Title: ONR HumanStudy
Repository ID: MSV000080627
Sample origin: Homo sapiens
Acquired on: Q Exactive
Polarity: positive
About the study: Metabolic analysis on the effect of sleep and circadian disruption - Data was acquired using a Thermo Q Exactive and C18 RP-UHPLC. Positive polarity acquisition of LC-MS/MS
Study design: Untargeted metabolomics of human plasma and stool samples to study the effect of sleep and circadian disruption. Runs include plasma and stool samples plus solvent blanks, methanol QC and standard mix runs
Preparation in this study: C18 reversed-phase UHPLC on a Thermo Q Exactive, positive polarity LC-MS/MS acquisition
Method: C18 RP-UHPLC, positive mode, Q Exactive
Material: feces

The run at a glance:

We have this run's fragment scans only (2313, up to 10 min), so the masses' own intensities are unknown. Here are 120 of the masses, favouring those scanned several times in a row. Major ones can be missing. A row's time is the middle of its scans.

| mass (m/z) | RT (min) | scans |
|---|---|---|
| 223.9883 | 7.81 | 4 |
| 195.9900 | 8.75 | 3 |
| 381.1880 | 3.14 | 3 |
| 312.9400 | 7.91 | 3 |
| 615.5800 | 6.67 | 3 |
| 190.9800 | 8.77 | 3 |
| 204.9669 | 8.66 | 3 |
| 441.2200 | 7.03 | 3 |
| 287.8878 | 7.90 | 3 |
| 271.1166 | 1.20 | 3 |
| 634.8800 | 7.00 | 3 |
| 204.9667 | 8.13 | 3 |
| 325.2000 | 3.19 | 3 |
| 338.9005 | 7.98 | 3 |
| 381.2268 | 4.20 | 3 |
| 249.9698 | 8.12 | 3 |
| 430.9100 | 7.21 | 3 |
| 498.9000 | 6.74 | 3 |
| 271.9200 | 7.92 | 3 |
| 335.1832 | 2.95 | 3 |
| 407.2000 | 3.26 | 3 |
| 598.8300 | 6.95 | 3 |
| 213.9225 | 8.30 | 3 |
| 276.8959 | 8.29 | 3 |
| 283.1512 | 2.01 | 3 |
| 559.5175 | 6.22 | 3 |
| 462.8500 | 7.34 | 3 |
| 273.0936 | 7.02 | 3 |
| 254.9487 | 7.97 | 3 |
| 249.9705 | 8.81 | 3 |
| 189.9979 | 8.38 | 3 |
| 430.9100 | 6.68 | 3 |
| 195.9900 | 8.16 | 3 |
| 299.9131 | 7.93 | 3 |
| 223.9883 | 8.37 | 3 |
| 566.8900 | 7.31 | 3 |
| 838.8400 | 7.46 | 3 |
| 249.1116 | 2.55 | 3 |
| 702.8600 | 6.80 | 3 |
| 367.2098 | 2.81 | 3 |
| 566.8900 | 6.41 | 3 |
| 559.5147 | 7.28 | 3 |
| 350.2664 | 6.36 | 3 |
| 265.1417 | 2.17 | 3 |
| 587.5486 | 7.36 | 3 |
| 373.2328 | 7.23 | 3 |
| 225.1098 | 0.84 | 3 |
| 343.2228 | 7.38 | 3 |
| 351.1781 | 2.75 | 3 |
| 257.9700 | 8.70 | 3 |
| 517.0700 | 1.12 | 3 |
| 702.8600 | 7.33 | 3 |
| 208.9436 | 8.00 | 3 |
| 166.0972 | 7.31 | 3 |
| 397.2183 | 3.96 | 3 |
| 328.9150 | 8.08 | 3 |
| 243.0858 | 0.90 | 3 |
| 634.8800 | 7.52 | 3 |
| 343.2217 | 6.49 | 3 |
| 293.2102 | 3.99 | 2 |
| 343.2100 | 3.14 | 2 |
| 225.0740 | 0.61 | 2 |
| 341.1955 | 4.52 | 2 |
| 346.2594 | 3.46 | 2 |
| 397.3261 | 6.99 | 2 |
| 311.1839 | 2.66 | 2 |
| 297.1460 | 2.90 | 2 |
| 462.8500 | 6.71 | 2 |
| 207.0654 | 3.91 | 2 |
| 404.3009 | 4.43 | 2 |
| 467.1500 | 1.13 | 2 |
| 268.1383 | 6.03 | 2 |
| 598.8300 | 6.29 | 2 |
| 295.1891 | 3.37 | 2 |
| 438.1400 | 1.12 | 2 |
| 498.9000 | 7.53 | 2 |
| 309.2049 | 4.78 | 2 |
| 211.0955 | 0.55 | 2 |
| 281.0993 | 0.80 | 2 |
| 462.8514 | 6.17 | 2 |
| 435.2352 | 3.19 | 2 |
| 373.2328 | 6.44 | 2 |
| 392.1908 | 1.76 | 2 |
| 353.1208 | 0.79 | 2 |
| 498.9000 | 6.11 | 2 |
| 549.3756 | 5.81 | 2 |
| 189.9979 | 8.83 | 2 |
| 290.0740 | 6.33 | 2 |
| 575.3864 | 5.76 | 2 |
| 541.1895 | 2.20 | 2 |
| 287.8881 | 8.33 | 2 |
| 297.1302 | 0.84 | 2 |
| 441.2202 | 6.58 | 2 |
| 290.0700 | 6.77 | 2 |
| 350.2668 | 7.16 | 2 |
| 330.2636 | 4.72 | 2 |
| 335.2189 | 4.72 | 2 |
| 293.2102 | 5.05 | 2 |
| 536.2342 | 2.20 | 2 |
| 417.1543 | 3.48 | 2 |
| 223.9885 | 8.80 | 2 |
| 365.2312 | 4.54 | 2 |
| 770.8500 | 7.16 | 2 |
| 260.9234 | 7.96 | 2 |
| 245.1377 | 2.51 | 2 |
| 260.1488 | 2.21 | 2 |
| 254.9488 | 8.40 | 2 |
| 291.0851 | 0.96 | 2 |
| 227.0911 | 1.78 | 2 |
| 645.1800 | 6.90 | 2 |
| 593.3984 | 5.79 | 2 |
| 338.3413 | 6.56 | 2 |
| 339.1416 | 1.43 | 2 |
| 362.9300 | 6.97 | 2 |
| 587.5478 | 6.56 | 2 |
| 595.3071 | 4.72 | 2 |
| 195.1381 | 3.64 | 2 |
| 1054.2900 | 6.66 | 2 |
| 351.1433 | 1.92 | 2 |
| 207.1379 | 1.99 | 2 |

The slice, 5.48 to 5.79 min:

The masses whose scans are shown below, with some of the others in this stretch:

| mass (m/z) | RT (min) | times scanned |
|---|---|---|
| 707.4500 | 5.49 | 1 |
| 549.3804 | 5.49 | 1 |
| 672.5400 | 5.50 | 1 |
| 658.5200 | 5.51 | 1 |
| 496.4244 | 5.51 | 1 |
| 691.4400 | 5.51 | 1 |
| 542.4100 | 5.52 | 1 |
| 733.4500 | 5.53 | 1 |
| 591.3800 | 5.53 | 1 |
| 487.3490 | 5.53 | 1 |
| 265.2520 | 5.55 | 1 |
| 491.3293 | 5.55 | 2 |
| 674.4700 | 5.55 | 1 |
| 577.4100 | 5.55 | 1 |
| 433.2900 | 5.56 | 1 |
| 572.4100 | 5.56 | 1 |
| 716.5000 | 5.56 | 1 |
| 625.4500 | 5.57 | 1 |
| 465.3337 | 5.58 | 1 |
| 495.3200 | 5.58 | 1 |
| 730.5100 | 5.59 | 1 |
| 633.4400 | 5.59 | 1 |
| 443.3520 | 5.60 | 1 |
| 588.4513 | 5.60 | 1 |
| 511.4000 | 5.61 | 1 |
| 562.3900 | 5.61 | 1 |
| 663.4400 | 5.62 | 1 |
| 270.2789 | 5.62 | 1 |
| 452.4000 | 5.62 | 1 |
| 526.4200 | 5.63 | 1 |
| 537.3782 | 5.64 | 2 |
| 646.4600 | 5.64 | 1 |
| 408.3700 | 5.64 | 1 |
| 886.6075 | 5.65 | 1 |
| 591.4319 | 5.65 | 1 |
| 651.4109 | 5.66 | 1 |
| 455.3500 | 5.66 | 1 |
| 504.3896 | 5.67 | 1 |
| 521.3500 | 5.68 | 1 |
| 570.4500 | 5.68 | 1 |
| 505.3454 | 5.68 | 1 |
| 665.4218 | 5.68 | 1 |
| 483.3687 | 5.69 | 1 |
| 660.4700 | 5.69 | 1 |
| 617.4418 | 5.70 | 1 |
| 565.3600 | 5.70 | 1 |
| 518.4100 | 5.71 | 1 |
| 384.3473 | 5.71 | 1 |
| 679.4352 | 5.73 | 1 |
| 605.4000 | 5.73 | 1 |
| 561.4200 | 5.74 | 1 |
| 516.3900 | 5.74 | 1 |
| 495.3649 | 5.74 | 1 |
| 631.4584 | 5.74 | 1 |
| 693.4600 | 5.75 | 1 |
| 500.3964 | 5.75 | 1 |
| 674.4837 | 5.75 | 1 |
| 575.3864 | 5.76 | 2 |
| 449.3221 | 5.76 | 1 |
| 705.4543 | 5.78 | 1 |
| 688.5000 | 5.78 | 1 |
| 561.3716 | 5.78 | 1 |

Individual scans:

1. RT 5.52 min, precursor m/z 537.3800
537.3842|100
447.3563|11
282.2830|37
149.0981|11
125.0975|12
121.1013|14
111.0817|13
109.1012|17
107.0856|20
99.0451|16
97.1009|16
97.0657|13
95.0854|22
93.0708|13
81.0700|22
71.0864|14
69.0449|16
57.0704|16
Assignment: Fragments with one fitting formula: 121.1013 C9H13+, 111.0817 C7H11O+, 109.1012 C8H13+, 107.0856 C8H11+, 99.0451 C5H7O2+, 97.1009 C7H13+, 97.0657 C6H9O+, 95.0854 C7H11+, 93.0708 C7H9+, 81.0700 C6H9+, 71.0864 C5H11+, 69.0449 C3H5N2+, 57.0704 C4H9+.

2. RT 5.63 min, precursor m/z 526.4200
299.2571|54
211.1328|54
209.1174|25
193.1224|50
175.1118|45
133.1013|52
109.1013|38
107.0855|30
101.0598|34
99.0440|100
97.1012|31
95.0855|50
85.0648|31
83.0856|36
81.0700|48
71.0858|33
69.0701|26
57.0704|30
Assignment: Fragments with one fitting formula: 133.1013 C10H13+, 109.1013 C8H13+, 107.0855 C8H11+, 97.1012 C7H13+, 95.0855 C7H11+, 83.0856 C6H11+, 81.0700 C6H9+, 71.0858 C5H11+, 69.0701 C5H9+, 57.0704 C4H9+. Ranked ion formulas (unconfirmed): C29H56N3O5+ 0.16.

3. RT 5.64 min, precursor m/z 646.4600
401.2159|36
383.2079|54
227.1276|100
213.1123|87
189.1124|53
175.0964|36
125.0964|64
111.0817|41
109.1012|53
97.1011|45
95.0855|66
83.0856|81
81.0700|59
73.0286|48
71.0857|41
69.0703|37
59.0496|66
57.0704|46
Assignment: Fragments with one fitting formula: 111.0817 C7H11O+, 109.1012 C8H13+, 97.1011 C7H13+, 95.0855 C7H11+, 83.0856 C6H11+, 81.0700 C6H9+, 73.0286 C3H5O2+, 71.0857 C5H11+, 69.0703 C5H9+, 59.0496 C3H7O+, 57.0704 C4H9+.

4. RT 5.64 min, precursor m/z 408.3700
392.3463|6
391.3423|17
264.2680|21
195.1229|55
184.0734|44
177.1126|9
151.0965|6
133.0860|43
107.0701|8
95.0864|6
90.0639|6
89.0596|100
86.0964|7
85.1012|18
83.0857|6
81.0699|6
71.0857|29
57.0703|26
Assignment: Precursor loses NH3 to 391.3423. Fragments with one fitting formula: 107.0701 C4H11O3+, 95.0864 C7H11+, 89.0596 C4H9O2+, 86.0964 C5H12N+, 85.1012 C6H13+, 83.0857 C6H11+, 81.0699 C6H9+, 71.0857 C5H11+, 57.0703 C4H9+.

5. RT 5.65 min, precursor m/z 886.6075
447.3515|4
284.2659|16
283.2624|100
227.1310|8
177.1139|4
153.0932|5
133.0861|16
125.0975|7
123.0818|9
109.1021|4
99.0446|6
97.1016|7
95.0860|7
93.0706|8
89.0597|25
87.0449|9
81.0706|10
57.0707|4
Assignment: Fragments with one fitting formula: 97.1016 C7H13+, 95.0860 C7H11+, 93.0706 C7H9+, 89.0597 C4H9O2+, 87.0449 C4H7O2+, 81.0706 C6H9+.

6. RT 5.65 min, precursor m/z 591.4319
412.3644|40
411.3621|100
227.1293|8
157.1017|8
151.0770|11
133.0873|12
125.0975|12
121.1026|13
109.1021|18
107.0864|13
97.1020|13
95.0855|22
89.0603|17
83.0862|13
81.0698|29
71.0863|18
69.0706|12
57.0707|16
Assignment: Fragments with one fitting formula: 157.1017 C12H13+, 109.1021 C8H13+, 107.0864 C8H11+, 97.1020 C7H13+, 95.0855 C7H11+, 89.0603 C4H9O2+, 83.0862 C6H11+, 81.0698 C6H9+, 71.0863 C5H11+, 69.0706 C5H9+, 57.0707 C4H9+.

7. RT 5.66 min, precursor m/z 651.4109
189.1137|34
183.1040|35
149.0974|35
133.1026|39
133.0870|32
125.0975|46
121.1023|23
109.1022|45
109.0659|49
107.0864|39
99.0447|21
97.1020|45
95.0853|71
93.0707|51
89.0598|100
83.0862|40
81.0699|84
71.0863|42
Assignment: Ion formula probably C36H59O10+.
Annotated peaks:
- 71.0863 C5H11+
- 81.0699 C6H9+
- 83.0862 C6H11+
- 93.0707 C7H9+
- 95.0853 C7H11+
- 97.1020 C7H13+
- 99.0447 C5H7O2+
- 107.0864 C8H11+
- 109.0659 C7H9O+
- 109.1022 C8H13+
- 121.1023 C9H13+
- 189.1137 C9H17O4+

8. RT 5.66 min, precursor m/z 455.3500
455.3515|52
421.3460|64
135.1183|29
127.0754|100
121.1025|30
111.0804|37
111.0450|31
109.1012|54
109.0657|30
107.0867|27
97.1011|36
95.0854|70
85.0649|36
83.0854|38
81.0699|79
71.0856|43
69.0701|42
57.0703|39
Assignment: Ion formula probably C30H47O3+. A better scan would help confirm this.
Annotated peaks:
- 57.0703 C4H9+
- 69.0701 C5H9+
- 71.0856 C5H11+
- 81.0699 C6H9+
- 83.0854 C6H11+
- 85.0649 C5H9O+
- 95.0854 C7H11+
- 97.1011 C7H13+
- 107.0867 C8H11+
- 109.0657 C7H9O+
- 109.1012 C8H13+
- 111.0450 C6H7O2+
- 111.0804 C7H11O+
- 127.0754 C7H11O2+
- 455.3515 C30H47O3+ precursor
Candidates for C30H46O3 [M+H]+, with the chance of each:
- Moronic acid, CC1(C)C=C2C3CCC4C5(C)CCC(=O)C(C)(C)C5CCC4(C)C3(C)CCC2(C(=O)O)CC1 (10%)
- not listed (90%)

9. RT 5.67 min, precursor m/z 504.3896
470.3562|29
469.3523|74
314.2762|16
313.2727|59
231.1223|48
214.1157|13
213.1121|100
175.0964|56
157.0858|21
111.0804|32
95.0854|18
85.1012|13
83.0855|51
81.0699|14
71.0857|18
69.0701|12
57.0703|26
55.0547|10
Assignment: Ion C27H54NO7+, likely [M+NH4]+ of C27H50O7; structure open.
Annotated peaks:
- 55.0547 C4H7+
- 57.0703 C4H9+
- 69.0701 C5H9+
- 71.0857 C5H11+
- 81.0699 C6H9+
- 83.0855 C6H11+
- 85.1012 C6H13+
- 95.0854 C7H11+
- 111.0804 C7H11O+
- 157.0858 C8H13O3+
- 175.0964 C8H15O4+
- 213.1121 C11H17O4+
- 231.1223 C11H19O5+
- 313.2727 C19H37O3+
- 469.3523 C27H49O6+ (loss of H2O + NH3)

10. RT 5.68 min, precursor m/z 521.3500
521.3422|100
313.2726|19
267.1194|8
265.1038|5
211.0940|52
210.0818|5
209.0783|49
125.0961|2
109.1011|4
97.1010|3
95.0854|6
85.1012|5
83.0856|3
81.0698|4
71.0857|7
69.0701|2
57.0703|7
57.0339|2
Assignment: Fragments with one fitting formula: 109.1011 C8H13+, 97.1010 C7H13+, 95.0854 C7H11+, 85.1012 C6H13+, 83.0856 C6H11+, 81.0698 C6H9+, 71.0857 C5H11+, 57.0703 C4H9+.

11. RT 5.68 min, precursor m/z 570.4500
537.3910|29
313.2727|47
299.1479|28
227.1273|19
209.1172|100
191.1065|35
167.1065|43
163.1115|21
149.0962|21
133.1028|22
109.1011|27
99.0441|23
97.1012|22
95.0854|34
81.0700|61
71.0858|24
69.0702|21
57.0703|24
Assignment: Fragments with one fitting formula: 109.1011 C8H13+, 97.1012 C7H13+, 95.0854 C7H11+, 81.0700 C6H9+, 71.0858 C5H11+, 69.0702 C5H9+, 57.0703 C4H9+. Ranked ion formulas (unconfirmed): C36H60NO4+ 0.45.

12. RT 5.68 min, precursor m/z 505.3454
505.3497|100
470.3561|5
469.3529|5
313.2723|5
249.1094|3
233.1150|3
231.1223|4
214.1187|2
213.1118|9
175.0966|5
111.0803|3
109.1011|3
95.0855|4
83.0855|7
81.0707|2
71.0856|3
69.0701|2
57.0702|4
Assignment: Ion formula probably C28H50NaO6+. A better scan would help confirm this.
Annotated peaks:
- 57.0702 C4H9+
- 69.0701 C5H9+
- 71.0856 C5H11+
- 81.0707 C6H9+
- 83.0855 C6H11+
- 95.0855 C7H11+
- 109.1011 C8H13+
- 111.0803 C7H11O+
- 175.0966 C8H15O4+
- 213.1118 C11H17O4+
- 231.1223 C11H19O5+
- 233.1150 C12H18NaO3+
- 249.1094 C12H18NaO4+
- 313.2723 C19H37O3+
- 505.3497 C28H50NaO6+ precursor

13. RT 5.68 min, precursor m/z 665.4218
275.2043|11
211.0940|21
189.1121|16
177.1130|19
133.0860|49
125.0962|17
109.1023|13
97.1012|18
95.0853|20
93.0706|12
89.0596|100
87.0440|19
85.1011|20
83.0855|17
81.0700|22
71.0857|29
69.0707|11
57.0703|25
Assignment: Ion formula probably C35H62NaO10+.
Annotated peaks:
- 57.0703 C4H9+
- 69.0707 C5H9+
- 71.0857 C5H11+
- 81.0700 C6H9+
- 83.0855 C6H11+
- 85.1011 C6H13+
- 87.0440 C4H7O2+
- 93.0706 C7H9+
- 95.0853 C7H11+
- 97.1012 C7H13+
- 109.1023 C8H13+
- 189.1121 C9H17O4+
- 211.0940 C9H16NaO4+

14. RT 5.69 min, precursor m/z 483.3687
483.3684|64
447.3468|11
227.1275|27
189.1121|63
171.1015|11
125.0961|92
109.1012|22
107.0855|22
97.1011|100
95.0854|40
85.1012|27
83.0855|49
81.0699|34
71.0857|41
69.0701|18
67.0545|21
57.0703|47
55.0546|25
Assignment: Ion formula probably C28H51O6+. Possibly formed in the source.
Annotated peaks:
- 55.0546 C4H7+
- 57.0703 C4H9+
- 67.0545 C5H7+
- 69.0701 C5H9+
- 71.0857 C5H11+
- 81.0699 C6H9+
- 83.0855 C6H11+
- 85.1012 C6H13+
- 95.0854 C7H11+
- 97.1011 C7H13+
- 107.0855 C8H11+
- 109.1012 C8H13+
- 171.1015 C9H15O3+
- 189.1121 C9H17O4+
- 227.1275 C12H19O4+
- 447.3468 C28H47O4+ (loss of 2 H2O)
- 483.3684 C28H51O6+ precursor

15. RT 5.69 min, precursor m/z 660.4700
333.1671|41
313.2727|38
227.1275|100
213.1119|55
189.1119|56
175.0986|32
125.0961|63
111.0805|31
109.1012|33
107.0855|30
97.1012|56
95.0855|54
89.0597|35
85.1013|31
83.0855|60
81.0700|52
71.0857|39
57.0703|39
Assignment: Ion formula C35H66NO10+; adduct and structure open.
Annotated peaks:
- 57.0703 C4H9+
- 71.0857 C5H11+
- 81.0700 C6H9+
- 83.0855 C6H11+
- 85.1013 C6H13+
- 95.0855 C7H11+
- 97.1012 C7H13+
- 107.0855 C8H11+
- 109.1012 C8H13+
- 111.0805 C7H11O+
- 189.1119 C9H17O4+
- 213.1119 C11H17O4+
- 227.1275 C12H19O4+
- 313.2727 C19H37O3+
- 333.1671 C19H25O5+

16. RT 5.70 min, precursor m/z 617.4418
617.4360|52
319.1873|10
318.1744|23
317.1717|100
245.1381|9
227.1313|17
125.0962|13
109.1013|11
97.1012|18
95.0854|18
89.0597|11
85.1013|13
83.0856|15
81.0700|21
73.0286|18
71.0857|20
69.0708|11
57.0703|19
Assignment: Fragments with one fitting formula: 109.1013 C8H13+, 97.1012 C7H13+, 95.0854 C7H11+, 89.0597 C4H9O2+, 85.1013 C6H13+, 83.0856 C6H11+, 81.0700 C6H9+, 73.0286 C3H5O2+, 71.0857 C5H11+, 69.0708 C5H9+, 57.0703 C4H9+.

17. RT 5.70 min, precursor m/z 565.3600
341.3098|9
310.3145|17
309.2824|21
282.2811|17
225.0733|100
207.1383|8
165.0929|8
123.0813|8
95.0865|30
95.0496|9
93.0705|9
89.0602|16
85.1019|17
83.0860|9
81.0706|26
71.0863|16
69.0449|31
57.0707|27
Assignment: Fragments with one fitting formula: 95.0865 C7H11+, 93.0705 C7H9+, 89.0602 C4H9O2+, 85.1019 C6H13+, 83.0860 C6H11+, 81.0706 C6H9+, 71.0863 C5H11+, 69.0449 C3H5N2+, 57.0707 C4H9+.

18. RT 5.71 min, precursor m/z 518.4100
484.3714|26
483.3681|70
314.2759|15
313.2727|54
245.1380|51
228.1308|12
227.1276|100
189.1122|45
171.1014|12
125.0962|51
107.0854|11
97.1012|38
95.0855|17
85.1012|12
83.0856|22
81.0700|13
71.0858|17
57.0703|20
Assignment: Ion formula probably C28H56NO7+.
Annotated peaks:
- 57.0703 C4H9+
- 71.0858 C5H11+
- 81.0700 C6H9+
- 83.0856 C6H11+
- 85.1012 C6H13+
- 95.0855 C7H11+
- 97.1012 C7H13+
- 107.0854 C8H11+
- 171.1014 C9H15O3+
- 189.1122 C9H17O4+
- 227.1276 C12H19O4+
- 245.1380 C12H21O5+
- 313.2727 C19H37O3+
- 483.3681 C28H51O6+ (loss of H2O + NH3)

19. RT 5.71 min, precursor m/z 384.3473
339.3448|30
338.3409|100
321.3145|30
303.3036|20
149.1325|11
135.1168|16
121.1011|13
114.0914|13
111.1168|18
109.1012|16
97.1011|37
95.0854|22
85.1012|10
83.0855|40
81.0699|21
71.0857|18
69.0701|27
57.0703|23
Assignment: Ion C23H46NO3+, likely [M+H]+ of C23H45NO3; structure open.
Annotated peaks:
- 57.0703 C4H9+
- 69.0701 C5H9+
- 71.0857 C5H11+
- 81.0699 C6H9+
- 83.0855 C6H11+
- 85.1012 C6H13+
- 95.0854 C7H11+
- 97.1011 C7H13+
- 109.1012 C8H13+
- 111.1168 C8H15+
- 114.0914 C6H12NO+
- 121.1011 C9H13+
- 135.1168 C10H15+
- 149.1325 C11H17+
- 303.3036 C22H39+
- 321.3145 C22H41O+ (loss of CH5NO2)
- 338.3409 C22H44NO+ (loss of CH2O2)
Candidates for C23H45NO3 [M+H]+, with the chance of each:
- 23-amino-23-oxotricosanoic acid, NC(=O)CCCCCCCCCCCCCCCCCCCCCC(=O)O (14%)
- not listed (86%)

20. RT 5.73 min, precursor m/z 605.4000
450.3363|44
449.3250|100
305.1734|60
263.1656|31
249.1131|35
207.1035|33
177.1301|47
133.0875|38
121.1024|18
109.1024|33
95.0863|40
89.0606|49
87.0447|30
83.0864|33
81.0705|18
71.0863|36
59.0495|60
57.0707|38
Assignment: Fragments with one fitting formula: 121.1024 C9H13+, 109.1024 C8H13+, 95.0863 C7H11+, 89.0606 C4H9O2+, 87.0447 C4H7O2+, 83.0864 C6H11+, 81.0705 C6H9+, 71.0863 C5H11+, 59.0495 C3H7O+, 57.0707 C4H9+.

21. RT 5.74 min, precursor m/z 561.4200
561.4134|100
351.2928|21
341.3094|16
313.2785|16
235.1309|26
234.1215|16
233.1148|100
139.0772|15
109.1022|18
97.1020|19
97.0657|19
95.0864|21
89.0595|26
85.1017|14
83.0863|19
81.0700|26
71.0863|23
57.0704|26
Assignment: Fragments with one fitting formula: 109.1022 C8H13+, 97.1020 C7H13+, 97.0657 C6H9O+, 95.0864 C7H11+, 89.0595 C4H9O2+, 85.1017 C6H13+, 83.0863 C6H11+, 81.0700 C6H9+, 71.0863 C5H11+, 57.0704 C4H9+.

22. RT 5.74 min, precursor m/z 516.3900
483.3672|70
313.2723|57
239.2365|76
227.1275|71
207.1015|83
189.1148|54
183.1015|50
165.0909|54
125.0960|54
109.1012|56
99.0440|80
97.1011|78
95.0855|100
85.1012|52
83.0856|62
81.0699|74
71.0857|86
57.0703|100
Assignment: Ion formula probably C28H54NO7+.
Annotated peaks:
- 57.0703 C4H9+
- 71.0857 C5H11+
- 81.0699 C6H9+
- 83.0856 C6H11+
- 85.1012 C6H13+
- 95.0855 C7H11+
- 97.1011 C7H13+
- 99.0440 C5H7O2+
- 109.1012 C8H13+
- 165.0909 C10H13O2+
- 183.1015 C10H15O3+
- 207.1015 C12H15O3+
- 227.1275 C12H19O4+
- 239.2365 C16H31O+
- 313.2723 C19H37O3+

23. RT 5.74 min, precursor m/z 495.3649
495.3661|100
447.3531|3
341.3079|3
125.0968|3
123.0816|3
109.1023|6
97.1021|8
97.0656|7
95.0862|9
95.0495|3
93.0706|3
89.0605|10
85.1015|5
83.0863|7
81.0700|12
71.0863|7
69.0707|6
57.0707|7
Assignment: Fragments with one fitting formula: 109.1023 C8H13+, 97.1021 C7H13+, 97.0656 C6H9O+, 95.0862 C7H11+, 93.0706 C7H9+, 89.0605 C4H9O2+, 85.1015 C6H13+, 83.0863 C6H11+, 81.0700 C6H9+, 71.0863 C5H11+, 69.0707 C5H9+, 57.0707 C4H9+. Ranked ion formulas (unconfirmed): C29H51O6+ 0.24.

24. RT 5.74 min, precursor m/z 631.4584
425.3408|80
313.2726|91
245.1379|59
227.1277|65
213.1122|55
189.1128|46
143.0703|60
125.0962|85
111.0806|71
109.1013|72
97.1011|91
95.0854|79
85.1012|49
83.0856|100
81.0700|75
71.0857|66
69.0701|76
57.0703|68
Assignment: Fragments with one fitting formula: 109.1013 C8H13+, 97.1011 C7H13+, 95.0854 C7H11+, 85.1012 C6H13+, 83.0856 C6H11+, 81.0700 C6H9+, 71.0857 C5H11+, 69.0701 C5H9+, 57.0703 C4H9+. Ranked ion formulas (unconfirmed): C38H63O7+ 0.30.

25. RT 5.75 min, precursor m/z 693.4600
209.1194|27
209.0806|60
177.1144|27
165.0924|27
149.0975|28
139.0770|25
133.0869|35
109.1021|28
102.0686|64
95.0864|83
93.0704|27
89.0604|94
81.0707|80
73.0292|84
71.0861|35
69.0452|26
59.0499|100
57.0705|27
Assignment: Ion formula probably C37H66NaO10+. A better scan would help confirm this.
Annotated peaks:
- 57.0705 C4H9+
- 59.0499 C3H7O+
- 71.0861 C5H11+
- 73.0292 C3H5O2+
- 81.0707 C6H9+
- 93.0704 C7H9+
- 95.0864 C7H11+
- 109.1021 C8H13+
- 209.0806 C11H13O4+

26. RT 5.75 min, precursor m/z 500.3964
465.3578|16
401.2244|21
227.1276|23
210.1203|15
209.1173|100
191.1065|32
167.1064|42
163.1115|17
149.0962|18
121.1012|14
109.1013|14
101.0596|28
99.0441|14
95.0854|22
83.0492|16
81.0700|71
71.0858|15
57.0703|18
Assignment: Ion C28H54NO6+, likely [M+NH4]+ of C28H50O6; structure open. A better scan would help confirm this.
Annotated peaks:
- 57.0703 C4H9+
- 71.0858 C5H11+
- 81.0700 C6H9+
- 83.0492 C5H7O+
- 95.0854 C7H11+
- 99.0441 C5H7O2+
- 101.0596 C5H9O2+
- 109.1013 C8H13+
- 121.1012 C9H13+
- 149.0962 C10H13O+
- 163.1115 C11H15O+
- 167.1064 C10H15O2+
- 191.1065 C12H15O2+
- 209.1173 C12H17O3+
- 227.1276 C12H19O4+
- 465.3578 C28H49O5+ (loss of H2O + NH3)

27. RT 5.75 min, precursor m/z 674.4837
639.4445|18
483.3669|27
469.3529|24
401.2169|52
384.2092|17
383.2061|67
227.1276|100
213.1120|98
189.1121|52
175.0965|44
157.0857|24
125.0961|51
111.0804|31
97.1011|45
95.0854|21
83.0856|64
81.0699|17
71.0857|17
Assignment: Ion formula probably C36H68NO10+.
Annotated peaks:
- 71.0857 C5H11+
- 81.0699 C6H9+
- 83.0856 C6H11+
- 95.0854 C7H11+
- 97.1011 C7H13+
- 111.0804 C7H11O+
- 157.0857 C8H13O3+
- 175.0965 C8H15O4+
- 189.1121 C9H17O4+
- 213.1120 C11H17O4+
- 227.1276 C12H19O4+
- 401.2169 C20H33O8+
- 469.3529 C27H49O6+
- 483.3669 C28H51O6+
- 639.4445 C36H63O9+ (loss of H2O + NH3)

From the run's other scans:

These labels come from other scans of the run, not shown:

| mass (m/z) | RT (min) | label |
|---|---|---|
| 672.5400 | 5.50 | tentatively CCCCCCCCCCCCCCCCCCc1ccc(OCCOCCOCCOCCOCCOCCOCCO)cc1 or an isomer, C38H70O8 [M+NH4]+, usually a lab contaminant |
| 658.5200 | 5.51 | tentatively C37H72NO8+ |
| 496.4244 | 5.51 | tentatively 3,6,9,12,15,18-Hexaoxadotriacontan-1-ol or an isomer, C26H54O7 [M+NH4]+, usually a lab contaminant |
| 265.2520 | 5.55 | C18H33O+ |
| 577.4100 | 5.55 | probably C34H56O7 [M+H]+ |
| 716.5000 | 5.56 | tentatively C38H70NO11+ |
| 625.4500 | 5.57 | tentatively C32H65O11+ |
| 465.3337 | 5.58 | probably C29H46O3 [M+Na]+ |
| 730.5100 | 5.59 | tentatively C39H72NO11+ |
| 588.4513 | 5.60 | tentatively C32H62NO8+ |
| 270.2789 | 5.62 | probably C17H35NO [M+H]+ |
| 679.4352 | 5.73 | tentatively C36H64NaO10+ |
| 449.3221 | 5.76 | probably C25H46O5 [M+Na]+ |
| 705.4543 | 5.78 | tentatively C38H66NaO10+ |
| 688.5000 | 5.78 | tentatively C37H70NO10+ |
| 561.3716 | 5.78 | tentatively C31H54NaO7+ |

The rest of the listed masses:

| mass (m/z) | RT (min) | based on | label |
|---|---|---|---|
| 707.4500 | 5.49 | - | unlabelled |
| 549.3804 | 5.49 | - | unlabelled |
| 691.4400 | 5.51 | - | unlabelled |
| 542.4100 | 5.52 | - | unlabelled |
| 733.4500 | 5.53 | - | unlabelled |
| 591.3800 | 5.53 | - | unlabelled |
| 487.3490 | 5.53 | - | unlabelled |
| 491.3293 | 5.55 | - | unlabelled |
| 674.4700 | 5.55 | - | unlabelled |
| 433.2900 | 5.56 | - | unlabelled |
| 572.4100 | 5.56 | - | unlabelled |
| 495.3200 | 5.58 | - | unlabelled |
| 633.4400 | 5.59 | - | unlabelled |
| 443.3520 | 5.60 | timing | probably [M+H]+ of the molecule that gives 465.3337 (C29H46O3) |
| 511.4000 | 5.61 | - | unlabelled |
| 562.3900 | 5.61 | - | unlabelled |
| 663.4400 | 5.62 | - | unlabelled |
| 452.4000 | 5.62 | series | likely a PEG-type polymer or detergent, one of a series with steps of C2H4O |
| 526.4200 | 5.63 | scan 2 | unlabelled |
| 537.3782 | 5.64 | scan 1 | unlabelled |
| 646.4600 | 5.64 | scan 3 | unlabelled |
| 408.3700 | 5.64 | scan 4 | unlabelled |
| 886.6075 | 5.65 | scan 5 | unlabelled |
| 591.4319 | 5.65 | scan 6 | unlabelled |
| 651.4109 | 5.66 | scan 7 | tentatively C36H59O10+ |
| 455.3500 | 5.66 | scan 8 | tentatively C30H47O3+ |
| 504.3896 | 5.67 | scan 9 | probably C27H50O7 [M+NH4]+ |
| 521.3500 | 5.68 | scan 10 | unlabelled |
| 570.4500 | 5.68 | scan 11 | unlabelled |
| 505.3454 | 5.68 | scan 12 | tentatively C28H50NaO6+ |
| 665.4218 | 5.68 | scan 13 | tentatively C35H62NaO10+ |
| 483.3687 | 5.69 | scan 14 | tentatively C28H51O6+ |
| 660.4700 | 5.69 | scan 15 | C35H66NO10+ |
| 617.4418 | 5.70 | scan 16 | unlabelled |
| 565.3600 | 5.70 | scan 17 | unlabelled |
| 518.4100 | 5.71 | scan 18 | tentatively C28H56NO7+ |
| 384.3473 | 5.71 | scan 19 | probably C23H45NO3 [M+H]+ |
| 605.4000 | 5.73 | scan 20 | unlabelled |
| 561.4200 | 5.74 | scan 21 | unlabelled |
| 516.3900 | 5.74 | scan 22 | tentatively C28H54NO7+ |
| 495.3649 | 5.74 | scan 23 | unlabelled |
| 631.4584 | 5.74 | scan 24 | unlabelled |
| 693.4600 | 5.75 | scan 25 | tentatively C37H66NaO10+ |
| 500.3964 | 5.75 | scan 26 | probably C28H50O6 [M+NH4]+ |
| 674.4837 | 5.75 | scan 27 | tentatively C36H68NO10+ |
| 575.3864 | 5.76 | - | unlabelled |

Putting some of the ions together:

- At 5.58 min, 2 masses probably come from one molecule, C29H46O3: 465.3337 [M+Na]+ and 443.3520 [M+H]+.